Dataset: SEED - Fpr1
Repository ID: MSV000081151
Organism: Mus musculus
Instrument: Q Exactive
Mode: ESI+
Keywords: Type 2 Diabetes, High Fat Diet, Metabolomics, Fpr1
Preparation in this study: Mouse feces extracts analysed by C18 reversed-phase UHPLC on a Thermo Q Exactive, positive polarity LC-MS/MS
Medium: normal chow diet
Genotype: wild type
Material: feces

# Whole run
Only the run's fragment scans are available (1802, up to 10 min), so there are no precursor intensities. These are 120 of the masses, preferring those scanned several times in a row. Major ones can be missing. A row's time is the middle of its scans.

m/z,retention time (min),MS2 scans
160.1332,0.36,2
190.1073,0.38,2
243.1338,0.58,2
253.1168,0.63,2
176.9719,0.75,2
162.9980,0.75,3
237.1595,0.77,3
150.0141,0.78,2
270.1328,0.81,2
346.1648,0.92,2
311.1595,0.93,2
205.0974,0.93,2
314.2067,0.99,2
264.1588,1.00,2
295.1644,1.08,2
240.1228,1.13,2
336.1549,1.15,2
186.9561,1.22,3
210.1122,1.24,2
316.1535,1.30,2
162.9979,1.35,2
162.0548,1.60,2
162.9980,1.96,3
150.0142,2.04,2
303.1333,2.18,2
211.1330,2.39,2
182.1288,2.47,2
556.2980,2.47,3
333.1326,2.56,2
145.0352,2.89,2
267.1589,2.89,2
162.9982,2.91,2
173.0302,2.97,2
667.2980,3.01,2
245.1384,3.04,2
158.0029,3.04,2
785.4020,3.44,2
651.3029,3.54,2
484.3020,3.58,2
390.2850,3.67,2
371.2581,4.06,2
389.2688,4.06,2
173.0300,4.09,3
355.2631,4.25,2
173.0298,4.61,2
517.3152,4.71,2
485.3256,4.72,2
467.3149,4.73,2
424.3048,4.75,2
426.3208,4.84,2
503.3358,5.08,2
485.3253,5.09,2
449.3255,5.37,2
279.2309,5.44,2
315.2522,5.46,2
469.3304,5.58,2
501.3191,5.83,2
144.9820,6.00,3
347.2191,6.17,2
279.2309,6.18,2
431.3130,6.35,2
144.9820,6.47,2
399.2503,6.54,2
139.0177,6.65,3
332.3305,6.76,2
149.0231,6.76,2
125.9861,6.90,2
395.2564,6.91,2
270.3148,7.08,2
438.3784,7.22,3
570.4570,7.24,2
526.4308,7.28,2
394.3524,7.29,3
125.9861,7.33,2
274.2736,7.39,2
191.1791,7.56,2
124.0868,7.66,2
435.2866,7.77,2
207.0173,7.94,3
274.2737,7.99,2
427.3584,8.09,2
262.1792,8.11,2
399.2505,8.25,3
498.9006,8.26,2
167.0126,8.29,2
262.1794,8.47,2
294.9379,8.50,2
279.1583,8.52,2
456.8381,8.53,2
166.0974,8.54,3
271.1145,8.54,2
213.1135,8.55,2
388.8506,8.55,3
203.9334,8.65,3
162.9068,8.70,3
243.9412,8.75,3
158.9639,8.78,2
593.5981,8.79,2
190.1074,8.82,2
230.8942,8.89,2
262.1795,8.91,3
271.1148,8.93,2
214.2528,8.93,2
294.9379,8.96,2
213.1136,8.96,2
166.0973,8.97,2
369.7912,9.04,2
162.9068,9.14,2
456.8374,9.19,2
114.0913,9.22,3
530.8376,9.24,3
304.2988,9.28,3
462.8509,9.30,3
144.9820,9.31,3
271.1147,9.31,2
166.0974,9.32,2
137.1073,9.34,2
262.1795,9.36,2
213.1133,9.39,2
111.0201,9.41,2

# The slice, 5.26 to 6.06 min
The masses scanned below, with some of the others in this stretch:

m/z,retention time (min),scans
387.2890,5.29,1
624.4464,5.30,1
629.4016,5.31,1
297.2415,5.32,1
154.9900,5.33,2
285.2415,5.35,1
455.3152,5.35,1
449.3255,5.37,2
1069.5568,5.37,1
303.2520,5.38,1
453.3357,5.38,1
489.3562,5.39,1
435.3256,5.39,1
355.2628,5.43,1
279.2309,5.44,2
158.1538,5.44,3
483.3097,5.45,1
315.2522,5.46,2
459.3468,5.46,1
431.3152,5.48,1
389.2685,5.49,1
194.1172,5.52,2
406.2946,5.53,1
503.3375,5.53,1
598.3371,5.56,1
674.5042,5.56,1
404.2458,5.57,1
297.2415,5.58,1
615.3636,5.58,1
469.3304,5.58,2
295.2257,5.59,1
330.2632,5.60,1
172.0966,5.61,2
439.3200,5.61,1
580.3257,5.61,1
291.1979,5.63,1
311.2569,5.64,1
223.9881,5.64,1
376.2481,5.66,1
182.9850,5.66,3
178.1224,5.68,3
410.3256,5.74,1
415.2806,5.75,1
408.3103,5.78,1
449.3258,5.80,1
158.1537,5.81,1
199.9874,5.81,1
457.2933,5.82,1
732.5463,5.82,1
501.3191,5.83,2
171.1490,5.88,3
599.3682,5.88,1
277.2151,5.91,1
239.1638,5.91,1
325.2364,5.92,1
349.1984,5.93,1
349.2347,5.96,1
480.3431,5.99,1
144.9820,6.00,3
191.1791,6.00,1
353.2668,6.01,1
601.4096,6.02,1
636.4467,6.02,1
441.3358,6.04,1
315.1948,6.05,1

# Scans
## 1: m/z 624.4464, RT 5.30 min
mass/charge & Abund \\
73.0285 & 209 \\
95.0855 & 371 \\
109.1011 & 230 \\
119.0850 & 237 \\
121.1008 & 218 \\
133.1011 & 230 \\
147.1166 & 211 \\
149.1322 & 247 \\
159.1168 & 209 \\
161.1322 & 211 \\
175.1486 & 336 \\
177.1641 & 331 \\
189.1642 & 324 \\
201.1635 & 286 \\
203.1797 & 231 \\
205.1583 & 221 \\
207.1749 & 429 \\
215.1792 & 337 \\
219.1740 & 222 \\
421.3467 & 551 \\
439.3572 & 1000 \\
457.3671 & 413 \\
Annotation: Likely formula C35H58O8 ([M+NH4]+, ion C35H62NO8+).
Candidates for C35H58O8 [M+NH4]+, with the chance of each: CC1(C)CC2C3=CCC4C5(C)CCC(O)C(C)(CO)C5CCC4(C)C3(C)CCC2(C)C(OC2OCC(O)C(O)C2O)C1O (0.13) | CC1(C)CC2C3=CCC4C5(C)CCC(O)C(C)(CO)C5CCC4(C)C3(C)CCC2(C)C(O)C1OC1OCC(O)C(O)C1O (0.05) | not listed (0.82)
Assigned peaks: 73.0285 = C3H5O2+ | 95.0855 = C7H11+ | 109.1011 = C8H13+ | 119.0850 = C9H11+ | 121.1008 = C9H13+ | 133.1011 = C10H13+ | 147.1166 = C11H15+ | 149.1322 = C11H17+ | 159.1168 = C12H15+ | 161.1322 = C12H17+ | 175.1486 = C13H19+ | 177.1641 = C13H21+ | 189.1642 = C14H21+ | 201.1635 = C15H21+ | 203.1797 = C15H23+ | 205.1583 = C14H21O+ | 207.1749 = C14H23O+ | 215.1792 = C16H23+ | 219.1740 = C15H23O+ | 457.3671 = C30H49O3+

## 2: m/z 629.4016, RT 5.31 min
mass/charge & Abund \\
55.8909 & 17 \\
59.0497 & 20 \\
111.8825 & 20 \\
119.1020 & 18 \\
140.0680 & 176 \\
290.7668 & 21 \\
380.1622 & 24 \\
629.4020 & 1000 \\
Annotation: Comes out with scan 1, and the two masses fit one molecule, C35H58O8, as [M+NH4]+ there and [M+Na]+ here. So this ion is probably C35H58NaO8+.

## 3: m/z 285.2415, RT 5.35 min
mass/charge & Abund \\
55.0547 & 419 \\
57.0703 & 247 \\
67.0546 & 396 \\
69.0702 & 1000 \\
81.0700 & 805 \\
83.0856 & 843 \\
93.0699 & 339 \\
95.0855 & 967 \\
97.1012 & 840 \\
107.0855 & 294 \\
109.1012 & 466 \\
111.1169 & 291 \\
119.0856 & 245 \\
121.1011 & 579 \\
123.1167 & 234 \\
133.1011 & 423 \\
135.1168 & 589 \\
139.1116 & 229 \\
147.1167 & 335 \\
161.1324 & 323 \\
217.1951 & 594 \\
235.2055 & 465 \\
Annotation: Ion formula C17H33O3+; adduct and structure open.
Assigned peaks: 55.0547 = C4H7+ | 57.0703 = C4H9+ | 67.0546 = C5H7+ | 69.0702 = C5H9+ | 81.0700 = C6H9+ | 83.0856 = C6H11+ | 93.0699 = C7H9+ | 95.0855 = C7H11+ | 97.1012 = C7H13+ | 107.0855 = C8H11+ | 109.1012 = C8H13+ | 111.1169 = C8H15+ | 119.0856 = C9H11+ | 121.1011 = C9H13+ | 123.1167 = C9H15+ | 133.1011 = C10H13+ | 135.1168 = C10H15+ | 139.1116 = C9H15O+ | 147.1167 = C11H15+ | 217.1951 = C16H25+ | 235.2055 = C16H27O+

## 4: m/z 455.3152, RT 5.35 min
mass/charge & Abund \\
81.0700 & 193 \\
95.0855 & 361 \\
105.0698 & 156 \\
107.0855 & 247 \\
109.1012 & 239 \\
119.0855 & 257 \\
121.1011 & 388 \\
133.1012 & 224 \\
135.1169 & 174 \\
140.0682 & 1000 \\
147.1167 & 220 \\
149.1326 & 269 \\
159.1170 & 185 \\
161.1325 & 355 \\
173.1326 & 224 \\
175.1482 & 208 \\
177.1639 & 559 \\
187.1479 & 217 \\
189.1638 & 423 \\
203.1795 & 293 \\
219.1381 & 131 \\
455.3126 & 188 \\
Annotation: Ion formula C29H43O4+; adduct and structure open.
Assigned peaks: 81.0700 = C6H9+ | 95.0855 = C7H11+ | 105.0698 = C8H9+ | 107.0855 = C8H11+ | 109.1012 = C8H13+ | 119.0855 = C9H11+ | 121.1011 = C9H13+ | 133.1012 = C10H13+ | 135.1169 = C10H15+ | 147.1167 = C11H15+ | 149.1326 = C11H17+ | 159.1170 = C12H15+ | 161.1325 = C12H17+ | 173.1326 = C13H17+ | 175.1482 = C13H19+ | 177.1639 = C13H21+ | 187.1479 = C14H19+ | 189.1638 = C14H21+ | 203.1795 = C15H23+ | 219.1381 = C14H19O2+ | 455.3126 = precursor

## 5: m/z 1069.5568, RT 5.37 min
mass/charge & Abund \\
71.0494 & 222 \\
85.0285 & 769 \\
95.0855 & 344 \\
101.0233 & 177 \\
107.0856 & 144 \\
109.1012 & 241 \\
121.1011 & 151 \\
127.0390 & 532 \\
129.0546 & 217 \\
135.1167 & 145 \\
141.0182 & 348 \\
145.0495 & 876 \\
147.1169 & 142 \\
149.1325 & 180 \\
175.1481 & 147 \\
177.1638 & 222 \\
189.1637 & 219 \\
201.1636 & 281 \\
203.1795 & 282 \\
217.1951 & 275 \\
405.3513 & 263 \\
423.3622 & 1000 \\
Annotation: [M+H]+ of C54H84O21; probably Soyasaponin bg, CC1=C(O)C(=O)CC(OC2CC(C)(C)CC3C4=CCC5C6(C)CCC(OC7OC(C(=O)O)C(O)C(O)C7OC7OC(CO)C(O)C(O)C7OC7OC(C)C(O)C(O)C7O)C(C)(CO)C6CCC5(C)C4(C)CCC23C)O1 or a near isomer.
Candidates, with the chance of each: Soyasaponin bg, CC1=C(O)C(=O)CC(OC2CC(C)(C)CC3C4=CCC5C6(C)CCC(OC7OC(C(=O)O)C(O)C(O)C7OC7OC(CO)C(O)C(O)C7OC7OC(C)C(O)C(O)C7O)C(C)(CO)C6CCC5(C)C4(C)CCC23C)O1 as [M+H]+ (0.21) | Primulic acid, CC1OC(OC2C(OC3CCC4(C)C(CCC5(C)C4CC=C4C6CC(C)(C)CCC6(CO)C(O)CC45C)C3(C)C)OC(C(=O)O)C(OC3OC(COC4OC(CO)C(O)C(O)C4O)C(O)C(O)C3O)C2O)C(O)C(O)C1O as [M+H-2H2O]+ (0.03) | not listed (0.76)
Assigned peaks: 71.0494 = C4H7O+ | 85.0285 = C4H5O2+ | 95.0855 = C7H11+ | 101.0233 = C4H5O3+ | 107.0856 = C8H11+ | 109.1012 = C8H13+ | 121.1011 = C9H13+ | 127.0390 = C6H7O3+ | 129.0546 = C6H9O3+ | 135.1167 = C10H15+ | 141.0182 = C6H5O4+ | 145.0495 = C6H9O4+ | 147.1169 = C11H15+ | 149.1325 = C11H17+ | 175.1481 = C13H19+ | 177.1638 = C13H21+ | 189.1637 = C14H21+ | 201.1636 = C15H21+ | 203.1795 = C15H23+ | 217.1951 = C16H25+ | 405.3513 = C30H45+ | 423.3622 = C30H47O+

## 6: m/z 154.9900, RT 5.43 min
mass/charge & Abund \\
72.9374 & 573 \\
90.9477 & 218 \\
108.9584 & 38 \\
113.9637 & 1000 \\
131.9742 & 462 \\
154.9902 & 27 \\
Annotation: Likely inorganic or metal-containing ion.

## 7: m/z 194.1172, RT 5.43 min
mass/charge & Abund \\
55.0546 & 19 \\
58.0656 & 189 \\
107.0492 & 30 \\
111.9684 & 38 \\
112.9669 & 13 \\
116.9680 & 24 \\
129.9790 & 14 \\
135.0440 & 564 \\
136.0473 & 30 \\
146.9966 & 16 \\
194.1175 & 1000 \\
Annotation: Tentatively (4-carboxyphenyl)methyl-trimethylazanium, C[N+](C)(C)Cc1ccc(C(=O)O)cc1 (C11H16NO2, [M]+).
Candidates for C11H16NO2 [M]+, with the chance of each: (4-carboxyphenyl)methyl-trimethylazanium, C[N+](C)(C)Cc1ccc(C(=O)O)cc1 (0.58) | (3-carboxyphenyl)methyl-trimethylazanium, C[N+](C)(C)Cc1cccc(C(=O)O)c1 (0.06) | not listed (0.36)
Assigned peaks: 58.0656 = C3H8N+ | 107.0492 = C7H7O+ (loss of C4H9NO) | 135.0440 = C8H7O2+ (loss of C3H9N) | 194.1175 = precursor

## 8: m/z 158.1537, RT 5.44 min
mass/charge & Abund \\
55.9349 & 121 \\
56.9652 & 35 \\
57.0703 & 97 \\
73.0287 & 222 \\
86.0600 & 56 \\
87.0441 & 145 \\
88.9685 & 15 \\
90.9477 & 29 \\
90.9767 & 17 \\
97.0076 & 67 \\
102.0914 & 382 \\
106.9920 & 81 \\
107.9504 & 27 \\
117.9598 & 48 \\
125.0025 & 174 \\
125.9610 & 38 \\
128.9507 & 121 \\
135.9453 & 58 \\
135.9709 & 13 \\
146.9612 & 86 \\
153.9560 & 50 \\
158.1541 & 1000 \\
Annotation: Likely formula C9H19NO ([M+H]+, ion C9H20NO+).

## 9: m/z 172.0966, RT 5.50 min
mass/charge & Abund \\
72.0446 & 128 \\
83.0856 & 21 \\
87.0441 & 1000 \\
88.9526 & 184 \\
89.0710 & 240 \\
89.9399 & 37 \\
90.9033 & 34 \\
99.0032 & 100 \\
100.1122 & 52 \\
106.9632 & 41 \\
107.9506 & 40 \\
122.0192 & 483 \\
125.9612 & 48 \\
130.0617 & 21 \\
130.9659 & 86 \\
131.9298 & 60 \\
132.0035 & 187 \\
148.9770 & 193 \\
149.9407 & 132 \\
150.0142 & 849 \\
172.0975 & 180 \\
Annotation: Tentative composition C8H14NO3+. Much of the strong signal is not assigned to this ion.

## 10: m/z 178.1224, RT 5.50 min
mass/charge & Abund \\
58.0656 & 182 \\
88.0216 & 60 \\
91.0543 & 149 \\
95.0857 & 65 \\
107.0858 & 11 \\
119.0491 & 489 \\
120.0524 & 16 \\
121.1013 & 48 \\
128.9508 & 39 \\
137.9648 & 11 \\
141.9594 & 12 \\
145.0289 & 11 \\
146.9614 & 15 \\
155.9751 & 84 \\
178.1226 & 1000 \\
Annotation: Likely formula C11H16NO ([M]+, ion C11H16NO+).
Candidates for C11H16NO [M]+, with the chance of each: (2-formylphenyl)methyl-trimethylazanium, C[N+](C)(C)Cc1ccccc1C=O (0.26) | trimethyl(phenacyl)azanium, C[N+](C)(C)CC(=O)c1ccccc1 (0.14) | (3-formylphenyl)methyl-trimethylazanium, C[N+](C)(C)Cc1cccc(C=O)c1 (0.12) | (4-formylphenyl)methyl-trimethylazanium, C[N+](C)(C)Cc1ccc(C=O)cc1 (0.10) | not listed (0.38)
Assigned peaks: 58.0656 = C3H8N+ | 91.0543 = C7H7+ (loss of C4H9NO) | 95.0857 = C7H11+ (loss of C4H5NO) | 119.0491 = C8H7O+ (loss of C3H9N) | 121.1013 = C9H13+ (loss of C2H3NO) | 178.1226 = precursor

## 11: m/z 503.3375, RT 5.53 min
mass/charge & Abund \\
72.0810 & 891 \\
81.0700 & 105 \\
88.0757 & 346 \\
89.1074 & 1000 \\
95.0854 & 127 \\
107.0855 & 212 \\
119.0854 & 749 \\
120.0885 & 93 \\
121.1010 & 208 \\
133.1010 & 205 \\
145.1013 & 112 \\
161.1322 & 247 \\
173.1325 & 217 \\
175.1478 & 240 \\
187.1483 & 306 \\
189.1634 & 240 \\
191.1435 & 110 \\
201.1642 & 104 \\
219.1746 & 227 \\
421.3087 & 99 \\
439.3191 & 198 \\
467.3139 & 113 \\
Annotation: Tentative composition C30H47O6+. This scan alone may not settle the call.
Assigned peaks: 81.0700 = C6H9+ | 95.0854 = C7H11+ | 107.0855 = C8H11+ | 119.0854 = C9H11+ | 121.1010 = C9H13+ | 133.1010 = C10H13+ | 145.1013 = C11H13+ | 161.1322 = C12H17+ | 173.1325 = C13H17+ | 175.1478 = C13H19+ | 187.1483 = C14H19+ | 189.1634 = C14H21+ | 191.1435 = C13H19O+ | 201.1642 = C15H21+ | 219.1746 = C15H23O+ | 421.3087 = C29H41O2+ | 439.3191 = C29H43O3+ (loss of CH2O2 + H2O) | 467.3139 = C30H43O4+ (loss of 2 H2O)

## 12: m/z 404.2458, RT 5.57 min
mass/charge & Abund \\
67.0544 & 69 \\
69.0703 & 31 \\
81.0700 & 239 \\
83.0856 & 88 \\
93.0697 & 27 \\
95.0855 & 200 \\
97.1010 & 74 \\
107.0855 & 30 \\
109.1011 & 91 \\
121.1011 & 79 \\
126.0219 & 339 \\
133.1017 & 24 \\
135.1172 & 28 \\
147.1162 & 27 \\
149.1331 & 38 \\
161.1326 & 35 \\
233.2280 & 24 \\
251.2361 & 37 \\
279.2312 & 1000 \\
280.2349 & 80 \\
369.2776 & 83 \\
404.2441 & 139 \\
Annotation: Tentative composition C20H38NO5S+.
Assigned peaks: 67.0544 = C5H7+ | 81.0700 = C6H9+ | 83.0856 = C6H11+ | 95.0855 = C7H11+ | 97.1010 = C7H13+ | 109.1011 = C8H13+ | 121.1011 = C9H13+ | 126.0219 = C2H8NO3S+ | 279.2312 = C18H31O2+ | 404.2441 = precursor

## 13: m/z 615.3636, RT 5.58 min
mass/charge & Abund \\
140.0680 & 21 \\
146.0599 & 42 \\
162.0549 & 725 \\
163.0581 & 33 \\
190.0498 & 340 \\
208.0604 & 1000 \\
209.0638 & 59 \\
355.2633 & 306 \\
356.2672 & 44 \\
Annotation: Tentative composition C34H51N2O8+.
Assigned peaks: 146.0599 = C9H8NO+ | 162.0549 = C9H8NO2+ | 190.0498 = C10H8NO3+ | 208.0604 = C10H10NO4+ | 355.2633 = C24H35O2+

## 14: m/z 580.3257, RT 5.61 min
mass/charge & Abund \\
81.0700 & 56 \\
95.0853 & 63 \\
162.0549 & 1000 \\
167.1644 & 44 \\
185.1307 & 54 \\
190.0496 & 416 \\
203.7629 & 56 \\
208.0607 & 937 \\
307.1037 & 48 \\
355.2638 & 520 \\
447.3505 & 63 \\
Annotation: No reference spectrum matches. Candidate ion formulas, none certain: C34H46NO7+, score 0.75. Under C34H46NO7+: fragment formulas: 355.2638 C24H35O2+, 208.0607 C10H10NO4+, 190.0496 C10H8NO3+, 162.0549 C9H8NO2+, 95.0853 C7H11+, 81.0700 C6H9+.

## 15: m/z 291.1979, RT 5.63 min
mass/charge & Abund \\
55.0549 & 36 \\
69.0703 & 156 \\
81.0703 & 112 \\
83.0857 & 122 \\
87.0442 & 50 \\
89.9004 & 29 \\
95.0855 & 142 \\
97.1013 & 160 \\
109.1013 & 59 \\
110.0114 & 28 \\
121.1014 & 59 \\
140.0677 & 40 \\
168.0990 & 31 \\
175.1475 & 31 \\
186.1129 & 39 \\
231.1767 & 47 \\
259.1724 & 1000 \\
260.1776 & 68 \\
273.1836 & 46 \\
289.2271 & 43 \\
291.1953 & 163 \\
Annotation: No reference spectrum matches. Candidate ion formulas, none certain: C15H31O3S+, score 0.53. If right, neutral C15H30O3S, [M+H]+. Under C15H31O3S+: peaks explained: 259.1724 C14H27O2S+, 231.1767 C13H27OS+, 121.1014 C9H13+, 109.1013 C8H13+, 97.1013 C7H13+, 95.0855 C7H11+, 87.0442 C4H7O2+, 83.0857 C6H11+, 81.0703 C6H9+, 69.0703 C5H9+. Losses from the precursor: CH4O to 259.1724.

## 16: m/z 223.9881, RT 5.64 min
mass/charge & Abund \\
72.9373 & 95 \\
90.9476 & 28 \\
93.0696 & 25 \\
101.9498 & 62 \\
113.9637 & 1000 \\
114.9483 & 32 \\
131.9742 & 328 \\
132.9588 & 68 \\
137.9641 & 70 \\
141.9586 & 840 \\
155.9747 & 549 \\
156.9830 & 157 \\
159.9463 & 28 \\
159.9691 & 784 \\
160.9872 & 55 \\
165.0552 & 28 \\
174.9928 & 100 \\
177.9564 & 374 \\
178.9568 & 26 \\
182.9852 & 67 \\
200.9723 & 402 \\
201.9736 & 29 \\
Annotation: Likely inorganic or metal-containing ion.

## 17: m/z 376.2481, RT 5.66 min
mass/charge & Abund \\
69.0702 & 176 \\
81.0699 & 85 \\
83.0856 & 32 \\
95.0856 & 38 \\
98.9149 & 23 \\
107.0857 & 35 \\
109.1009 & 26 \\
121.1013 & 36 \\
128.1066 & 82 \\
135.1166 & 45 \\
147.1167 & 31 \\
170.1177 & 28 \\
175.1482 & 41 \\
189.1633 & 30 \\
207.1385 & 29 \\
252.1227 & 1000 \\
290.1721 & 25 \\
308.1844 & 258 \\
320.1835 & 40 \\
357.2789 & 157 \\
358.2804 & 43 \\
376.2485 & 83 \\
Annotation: Ion formula C22H34NO4+; adduct and structure open. This scan alone may not settle the call.
Assigned peaks: 69.0702 = C5H9+ | 81.0699 = C6H9+ | 128.1066 = C7H14NO+ | 135.1166 = C10H15+ | 175.1482 = C13H19+ | 252.1227 = C13H18NO4+ | 308.1844 = C17H26NO4+ (loss of C5H8) | 376.2485 = precursor

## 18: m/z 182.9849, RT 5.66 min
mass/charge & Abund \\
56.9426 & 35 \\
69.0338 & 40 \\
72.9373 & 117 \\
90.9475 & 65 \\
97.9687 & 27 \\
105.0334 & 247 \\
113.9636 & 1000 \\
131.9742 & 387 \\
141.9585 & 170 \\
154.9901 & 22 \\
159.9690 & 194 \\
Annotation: Likely inorganic or metal-containing ion.

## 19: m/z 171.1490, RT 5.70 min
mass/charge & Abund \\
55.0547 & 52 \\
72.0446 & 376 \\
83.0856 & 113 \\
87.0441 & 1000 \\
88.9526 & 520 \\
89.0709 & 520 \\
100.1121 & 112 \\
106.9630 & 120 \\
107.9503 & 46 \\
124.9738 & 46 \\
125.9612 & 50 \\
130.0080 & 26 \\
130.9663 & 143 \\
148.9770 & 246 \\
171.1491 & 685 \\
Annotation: Likely formula C9H18N2O ([M+H]+, ion C9H19N2O+). Much of the strong signal is not assigned to this ion.

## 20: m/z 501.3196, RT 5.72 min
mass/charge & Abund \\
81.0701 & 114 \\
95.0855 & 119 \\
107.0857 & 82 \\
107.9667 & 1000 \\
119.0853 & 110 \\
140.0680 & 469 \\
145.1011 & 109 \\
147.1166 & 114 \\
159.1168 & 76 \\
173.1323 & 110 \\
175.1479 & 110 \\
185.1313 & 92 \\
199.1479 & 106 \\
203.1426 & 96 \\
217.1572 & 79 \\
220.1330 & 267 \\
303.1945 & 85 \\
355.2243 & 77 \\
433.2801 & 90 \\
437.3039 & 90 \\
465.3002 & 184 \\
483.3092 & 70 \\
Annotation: Tentative composition C30H45O6+. Much of the strong signal is not assigned to this ion.

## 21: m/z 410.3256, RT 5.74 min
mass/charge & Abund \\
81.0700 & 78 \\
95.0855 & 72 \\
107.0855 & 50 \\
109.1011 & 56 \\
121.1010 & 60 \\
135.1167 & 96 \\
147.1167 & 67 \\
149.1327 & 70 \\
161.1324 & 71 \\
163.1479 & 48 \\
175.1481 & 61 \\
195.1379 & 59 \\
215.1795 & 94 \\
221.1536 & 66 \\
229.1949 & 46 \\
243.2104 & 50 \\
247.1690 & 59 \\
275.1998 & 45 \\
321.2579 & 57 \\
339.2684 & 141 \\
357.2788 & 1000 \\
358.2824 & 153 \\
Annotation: Putatively Deoxycholic acid (C24H40O4, [M+NH4]+): C1CC2C(CC(O)C3(C)C(C(C)CCC(=O)O)CCC23)C2(C)CCC(O)CC12 Alternative with the same formula: ChenoDeoxyCholic acid (CC(CCC(=O)O)C1CCC2C3C(O)CC4CC(O)CCC4(C)C3CCC12C).
Assigned peaks: 81.0700 = C6H9+ | 95.0855 = C7H11+ | 107.0855 = C8H11+ | 109.1011 = C8H13+ | 121.1010 = C9H13+ | 135.1167 = C10H15+ | 147.1167 = C11H15+ | 149.1327 = C11H17+ | 161.1324 = C12H17+ | 163.1479 = C12H19+ | 175.1481 = C13H19+ | 195.1379 = C12H19O2+ | 215.1795 = C16H23+ | 221.1536 = C14H21O2+ | 321.2579 = C24H33+ | 339.2684 = C24H35O+ | 357.2788 = C24H37O2+ (loss of 2 H2O + NH3)

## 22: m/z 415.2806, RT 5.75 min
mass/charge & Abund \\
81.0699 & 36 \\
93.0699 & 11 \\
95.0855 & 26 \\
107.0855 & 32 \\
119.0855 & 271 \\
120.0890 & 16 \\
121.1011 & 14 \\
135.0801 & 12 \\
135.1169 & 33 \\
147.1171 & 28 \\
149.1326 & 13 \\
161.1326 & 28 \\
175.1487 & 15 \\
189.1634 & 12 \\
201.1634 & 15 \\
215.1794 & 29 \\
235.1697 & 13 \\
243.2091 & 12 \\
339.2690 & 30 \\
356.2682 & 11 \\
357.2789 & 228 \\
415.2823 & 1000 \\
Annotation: Appears at about the same time as scan 21, and together they fit one molecule, C24H40O4, as [M+NH4]+ there and [M+Na]+ here. Tentatively Deoxycholic acid, CC(CCC(=O)O)C1CCC2C3CCC4CC(O)CCC4(C)C3CC(O)C12C (C24H40O4, [M+Na]+).
Candidates for C24H40O4 [M+Na]+, with the chance of each: Deoxycholic acid, CC(CCC(=O)O)C1CCC2C3CCC4CC(O)CCC4(C)C3CC(O)C12C (0.64) | not listed (0.36)
Assigned peaks: 81.0699 = C6H9+ | 95.0855 = C7H11+ | 107.0855 = C8H11+ | 119.0855 = C9H11+ | 121.1011 = C9H13+ | 135.0801 = C9H11O+ | 135.1169 = C10H15+ | 147.1171 = C11H15+ | 149.1326 = C11H17+ | 161.1326 = C12H17+ | 175.1487 = C13H19+ | 189.1634 = C14H21+ | 201.1634 = C15H21+ | 215.1794 = C16H23+ | 235.1697 = C15H23O2+ | 339.2690 = C24H35O+ | 357.2789 = C24H37O2+ | 415.2823 = precursor

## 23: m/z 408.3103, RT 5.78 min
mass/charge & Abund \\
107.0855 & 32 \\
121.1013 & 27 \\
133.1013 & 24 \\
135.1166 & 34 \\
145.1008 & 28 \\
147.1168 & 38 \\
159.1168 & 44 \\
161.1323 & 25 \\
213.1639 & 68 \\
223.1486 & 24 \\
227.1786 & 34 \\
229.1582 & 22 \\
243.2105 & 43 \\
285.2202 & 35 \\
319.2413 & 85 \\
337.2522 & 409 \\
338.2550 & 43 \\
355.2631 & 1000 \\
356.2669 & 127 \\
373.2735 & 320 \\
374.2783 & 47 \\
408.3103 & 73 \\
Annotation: Tentatively 7alpha-hydroxy-3-oxo-5beta-cholan-24-oate, CC(CCC(=O)O)C1CCC2C3C(O)CC4CC(=O)CCC4(C)C3CCC12C or a related isomer (C24H38O4, [M+NH4]+). Class: Steroids and steroid derivatives.
Assigned peaks: 159.1168 = C12H15+ | 213.1639 = C16H21+ | 243.2105 = C18H27+ | 319.2413 = C24H31+ | 337.2522 = C24H33O+ | 355.2631 = C24H35O2+ (loss of 2 H2O + NH3) | 373.2735 = C24H37O3+ (loss of H2O + NH3) | 408.3103 = precursor

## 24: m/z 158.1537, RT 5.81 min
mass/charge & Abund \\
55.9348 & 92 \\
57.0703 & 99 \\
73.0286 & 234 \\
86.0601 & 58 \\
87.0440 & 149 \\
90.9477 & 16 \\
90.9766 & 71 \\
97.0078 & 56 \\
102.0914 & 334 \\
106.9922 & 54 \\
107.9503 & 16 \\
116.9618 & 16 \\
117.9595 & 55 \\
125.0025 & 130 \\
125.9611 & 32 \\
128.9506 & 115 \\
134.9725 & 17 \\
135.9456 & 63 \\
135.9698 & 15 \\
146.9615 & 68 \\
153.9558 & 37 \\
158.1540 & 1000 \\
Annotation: Likely formula C9H19NO ([M+H]+, ion C9H20NO+).

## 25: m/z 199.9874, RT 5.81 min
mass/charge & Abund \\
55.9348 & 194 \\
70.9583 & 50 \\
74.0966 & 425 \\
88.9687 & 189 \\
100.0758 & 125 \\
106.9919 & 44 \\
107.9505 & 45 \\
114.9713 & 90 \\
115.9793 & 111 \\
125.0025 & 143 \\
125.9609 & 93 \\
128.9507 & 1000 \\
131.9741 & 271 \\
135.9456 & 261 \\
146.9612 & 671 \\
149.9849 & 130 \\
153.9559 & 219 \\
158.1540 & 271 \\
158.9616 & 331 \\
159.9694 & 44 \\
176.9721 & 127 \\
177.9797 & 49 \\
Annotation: Likely inorganic or metal-containing ion.

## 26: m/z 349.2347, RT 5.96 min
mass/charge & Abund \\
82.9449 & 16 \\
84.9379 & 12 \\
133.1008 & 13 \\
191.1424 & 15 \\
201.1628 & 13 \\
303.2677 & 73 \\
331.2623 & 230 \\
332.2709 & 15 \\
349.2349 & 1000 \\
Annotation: Tentative composition C19H34NaO4+. Another ion of the same compound would help confirm this.

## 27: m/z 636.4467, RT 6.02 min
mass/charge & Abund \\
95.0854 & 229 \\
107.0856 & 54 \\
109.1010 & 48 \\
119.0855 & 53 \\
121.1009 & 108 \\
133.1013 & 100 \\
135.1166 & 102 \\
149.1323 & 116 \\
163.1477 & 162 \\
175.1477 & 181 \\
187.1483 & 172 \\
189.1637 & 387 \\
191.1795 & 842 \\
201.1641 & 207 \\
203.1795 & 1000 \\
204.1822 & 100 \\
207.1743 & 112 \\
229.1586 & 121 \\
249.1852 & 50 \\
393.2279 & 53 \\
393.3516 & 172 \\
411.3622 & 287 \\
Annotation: [M+NH4]+ of C36H58O8; probably CC1(C)CCC2(C(=O)OC3OC(CO)C(O)C(O)C3O)CCC3(C)C(=CCC4C5(C)CCC(O)C(C)(C)C5CCC43C)C2C1 or a near isomer. Class: Prenol lipids.
Assigned peaks: 95.0854 = C7H11+ | 107.0856 = C8H11+ | 109.1010 = C8H13+ | 119.0855 = C9H11+ | 121.1009 = C9H13+ | 133.1013 = C10H13+ | 135.1166 = C10H15+ | 149.1323 = C11H17+ | 163.1477 = C12H19+ | 175.1477 = C13H19+ | 187.1483 = C14H19+ | 189.1637 = C14H21+ | 191.1795 = C14H23+ | 201.1641 = C15H21+ | 203.1795 = C15H23+ | 207.1743 = C14H23O+ | 229.1586 = C16H21O+ | 249.1852 = C16H25O2+ | 393.2279 = C22H33O6+ | 393.3516 = C29H45+ | 411.3622 = C29H47O+

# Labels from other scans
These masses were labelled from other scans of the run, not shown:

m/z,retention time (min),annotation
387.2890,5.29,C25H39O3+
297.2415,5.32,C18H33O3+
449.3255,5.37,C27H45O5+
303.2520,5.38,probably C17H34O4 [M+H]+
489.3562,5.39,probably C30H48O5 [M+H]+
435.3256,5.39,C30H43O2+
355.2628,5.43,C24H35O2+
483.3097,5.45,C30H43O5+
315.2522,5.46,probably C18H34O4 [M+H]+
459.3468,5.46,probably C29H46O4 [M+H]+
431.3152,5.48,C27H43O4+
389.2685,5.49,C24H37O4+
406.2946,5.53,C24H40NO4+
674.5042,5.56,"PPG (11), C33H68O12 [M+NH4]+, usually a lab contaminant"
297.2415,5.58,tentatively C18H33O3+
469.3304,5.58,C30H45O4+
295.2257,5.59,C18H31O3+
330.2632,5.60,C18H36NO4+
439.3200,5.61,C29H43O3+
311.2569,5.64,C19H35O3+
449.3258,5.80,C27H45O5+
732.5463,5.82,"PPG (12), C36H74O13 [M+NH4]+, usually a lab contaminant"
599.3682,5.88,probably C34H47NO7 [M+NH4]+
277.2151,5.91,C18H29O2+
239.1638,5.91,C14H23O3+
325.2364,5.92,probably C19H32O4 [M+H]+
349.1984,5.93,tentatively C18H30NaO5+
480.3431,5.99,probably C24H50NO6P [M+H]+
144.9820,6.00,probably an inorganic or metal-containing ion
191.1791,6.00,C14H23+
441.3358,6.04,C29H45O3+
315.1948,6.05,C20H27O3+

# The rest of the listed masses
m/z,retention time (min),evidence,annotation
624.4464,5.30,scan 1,probably C35H58O8 [M+NH4]+
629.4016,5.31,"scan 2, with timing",probably [M+Na]+ of the molecule that gives 624.4464 (C35H58O8)
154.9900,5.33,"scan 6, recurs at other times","probably an inorganic or metal-containing ion (perhaps background, or a peak's tail)"
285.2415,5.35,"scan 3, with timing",probably [M+H-H2O]+ of the molecule that gives 303.2520 (C17H34O4)
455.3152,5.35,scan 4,C29H43O4+
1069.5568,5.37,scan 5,"likely Soyasaponin bg or an isomer, C54H84O21 [M+H]+"
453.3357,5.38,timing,probably [M+H-2H2O]+ of the molecule that gives 489.3562 (C30H48O5)
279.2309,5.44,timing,probably [M+H-2H2O]+ of the molecule that gives 315.2522 (C18H34O4)
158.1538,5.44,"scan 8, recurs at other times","probably C9H19NO [M+H]+ (perhaps background, or a peak's tail)"
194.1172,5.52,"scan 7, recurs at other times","tentatively (4-carboxyphenyl)methyl-trimethylazanium, C11H16NO2 [M]+, usually a lab contaminant (perhaps background, or a peak's tail)"
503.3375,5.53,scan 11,tentatively C30H47O6+
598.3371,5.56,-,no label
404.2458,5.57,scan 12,tentatively C20H38NO5S+
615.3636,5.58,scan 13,tentatively C34H51N2O8+
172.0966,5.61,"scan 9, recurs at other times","tentatively C8H14NO3+ (the spectrum may be mixed) (perhaps background, or a peak's tail)"
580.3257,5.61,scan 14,no label
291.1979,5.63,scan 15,no label
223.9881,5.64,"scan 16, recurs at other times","probably an inorganic or metal-containing ion (perhaps background, or a peak's tail)"
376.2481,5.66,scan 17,probably C22H34NO4+
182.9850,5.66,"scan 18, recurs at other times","probably an inorganic or metal-containing ion (perhaps background, or a peak's tail)"
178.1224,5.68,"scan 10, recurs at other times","probably C11H16NO [M]+ (perhaps background, or a peak's tail)"
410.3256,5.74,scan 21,"putatively Deoxycholic acid or an isomer, C24H40O4 [M+NH4]+"
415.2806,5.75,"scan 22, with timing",probably [M+Na]+ of the molecule that gives 410.3256 (putatively Deoxycholic acid or an isomer)
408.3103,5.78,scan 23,"tentatively 7alpha-hydroxy-3-oxo-5beta-cholan-24-oate or an isomer, C24H38O4 [M+NH4]+"
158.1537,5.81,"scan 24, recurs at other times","probably C9H19NO [M+H]+ (perhaps background, or a peak's tail)"
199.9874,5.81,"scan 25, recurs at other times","probably an inorganic or metal-containing ion (perhaps background, or a peak's tail)"
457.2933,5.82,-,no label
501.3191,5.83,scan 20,tentatively C30H45O6+ (the spectrum may be mixed)
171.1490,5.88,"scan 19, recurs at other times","probably C9H18N2O [M+H]+ (the spectrum may be mixed) (perhaps background, or a peak's tail)"
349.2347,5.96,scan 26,tentatively C19H34NaO4+
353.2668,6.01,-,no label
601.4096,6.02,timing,probably [M+H-H2O]+ of the molecule that gives 636.4467 (C36H58O8)
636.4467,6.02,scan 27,"likely CC1(C)CCC2(C(=O)OC3OC(CO)C(O)C(O)C3O)CCC3(C)C(=CCC4C5(C)CCC(O)C(C)(C)C5CCC43C)C2C1 or an isomer, C36H58O8 [M+NH4]+"

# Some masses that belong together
- At 5.30 min, 2 masses probably come from one molecule, C35H58O8: 624.4464 [M+NH4]+ and 629.4016 [M+Na]+.
- At 5.38 min, 2 masses probably come from one molecule, C17H34O4: 303.2520 [M+H]+ and 285.2415 [M+H-H2O]+.
- At 5.39 min, 2 masses probably come from one molecule, C30H48O5: 489.3562 [M+H]+ and 453.3357 [M+H-2H2O]+.
- At 5.46 min, 2 masses probably come from one molecule, C18H34O4: 315.2522 [M+H]+ and 279.2309 [M+H-2H2O]+.
- At 5.74 min, 2 masses probably come from one molecule, putatively Deoxycholic acid or an isomer (C24H40O4): 410.3256 [M+NH4]+ and 415.2806 [M+Na]+.
- At 6.02 min, 2 masses probably come from one molecule, likely CC1(C)CCC2(C(=O)OC3OC(CO)C(O)C(O)C3O)CCC3(C)C(=CCC4C5(C)CCC(O)C(C)(C)C5CCC43C)C2C1 or an isomer (C36H58O8): 636.4467 [M+NH4]+ and 601.4096 [M+H-H2O]+.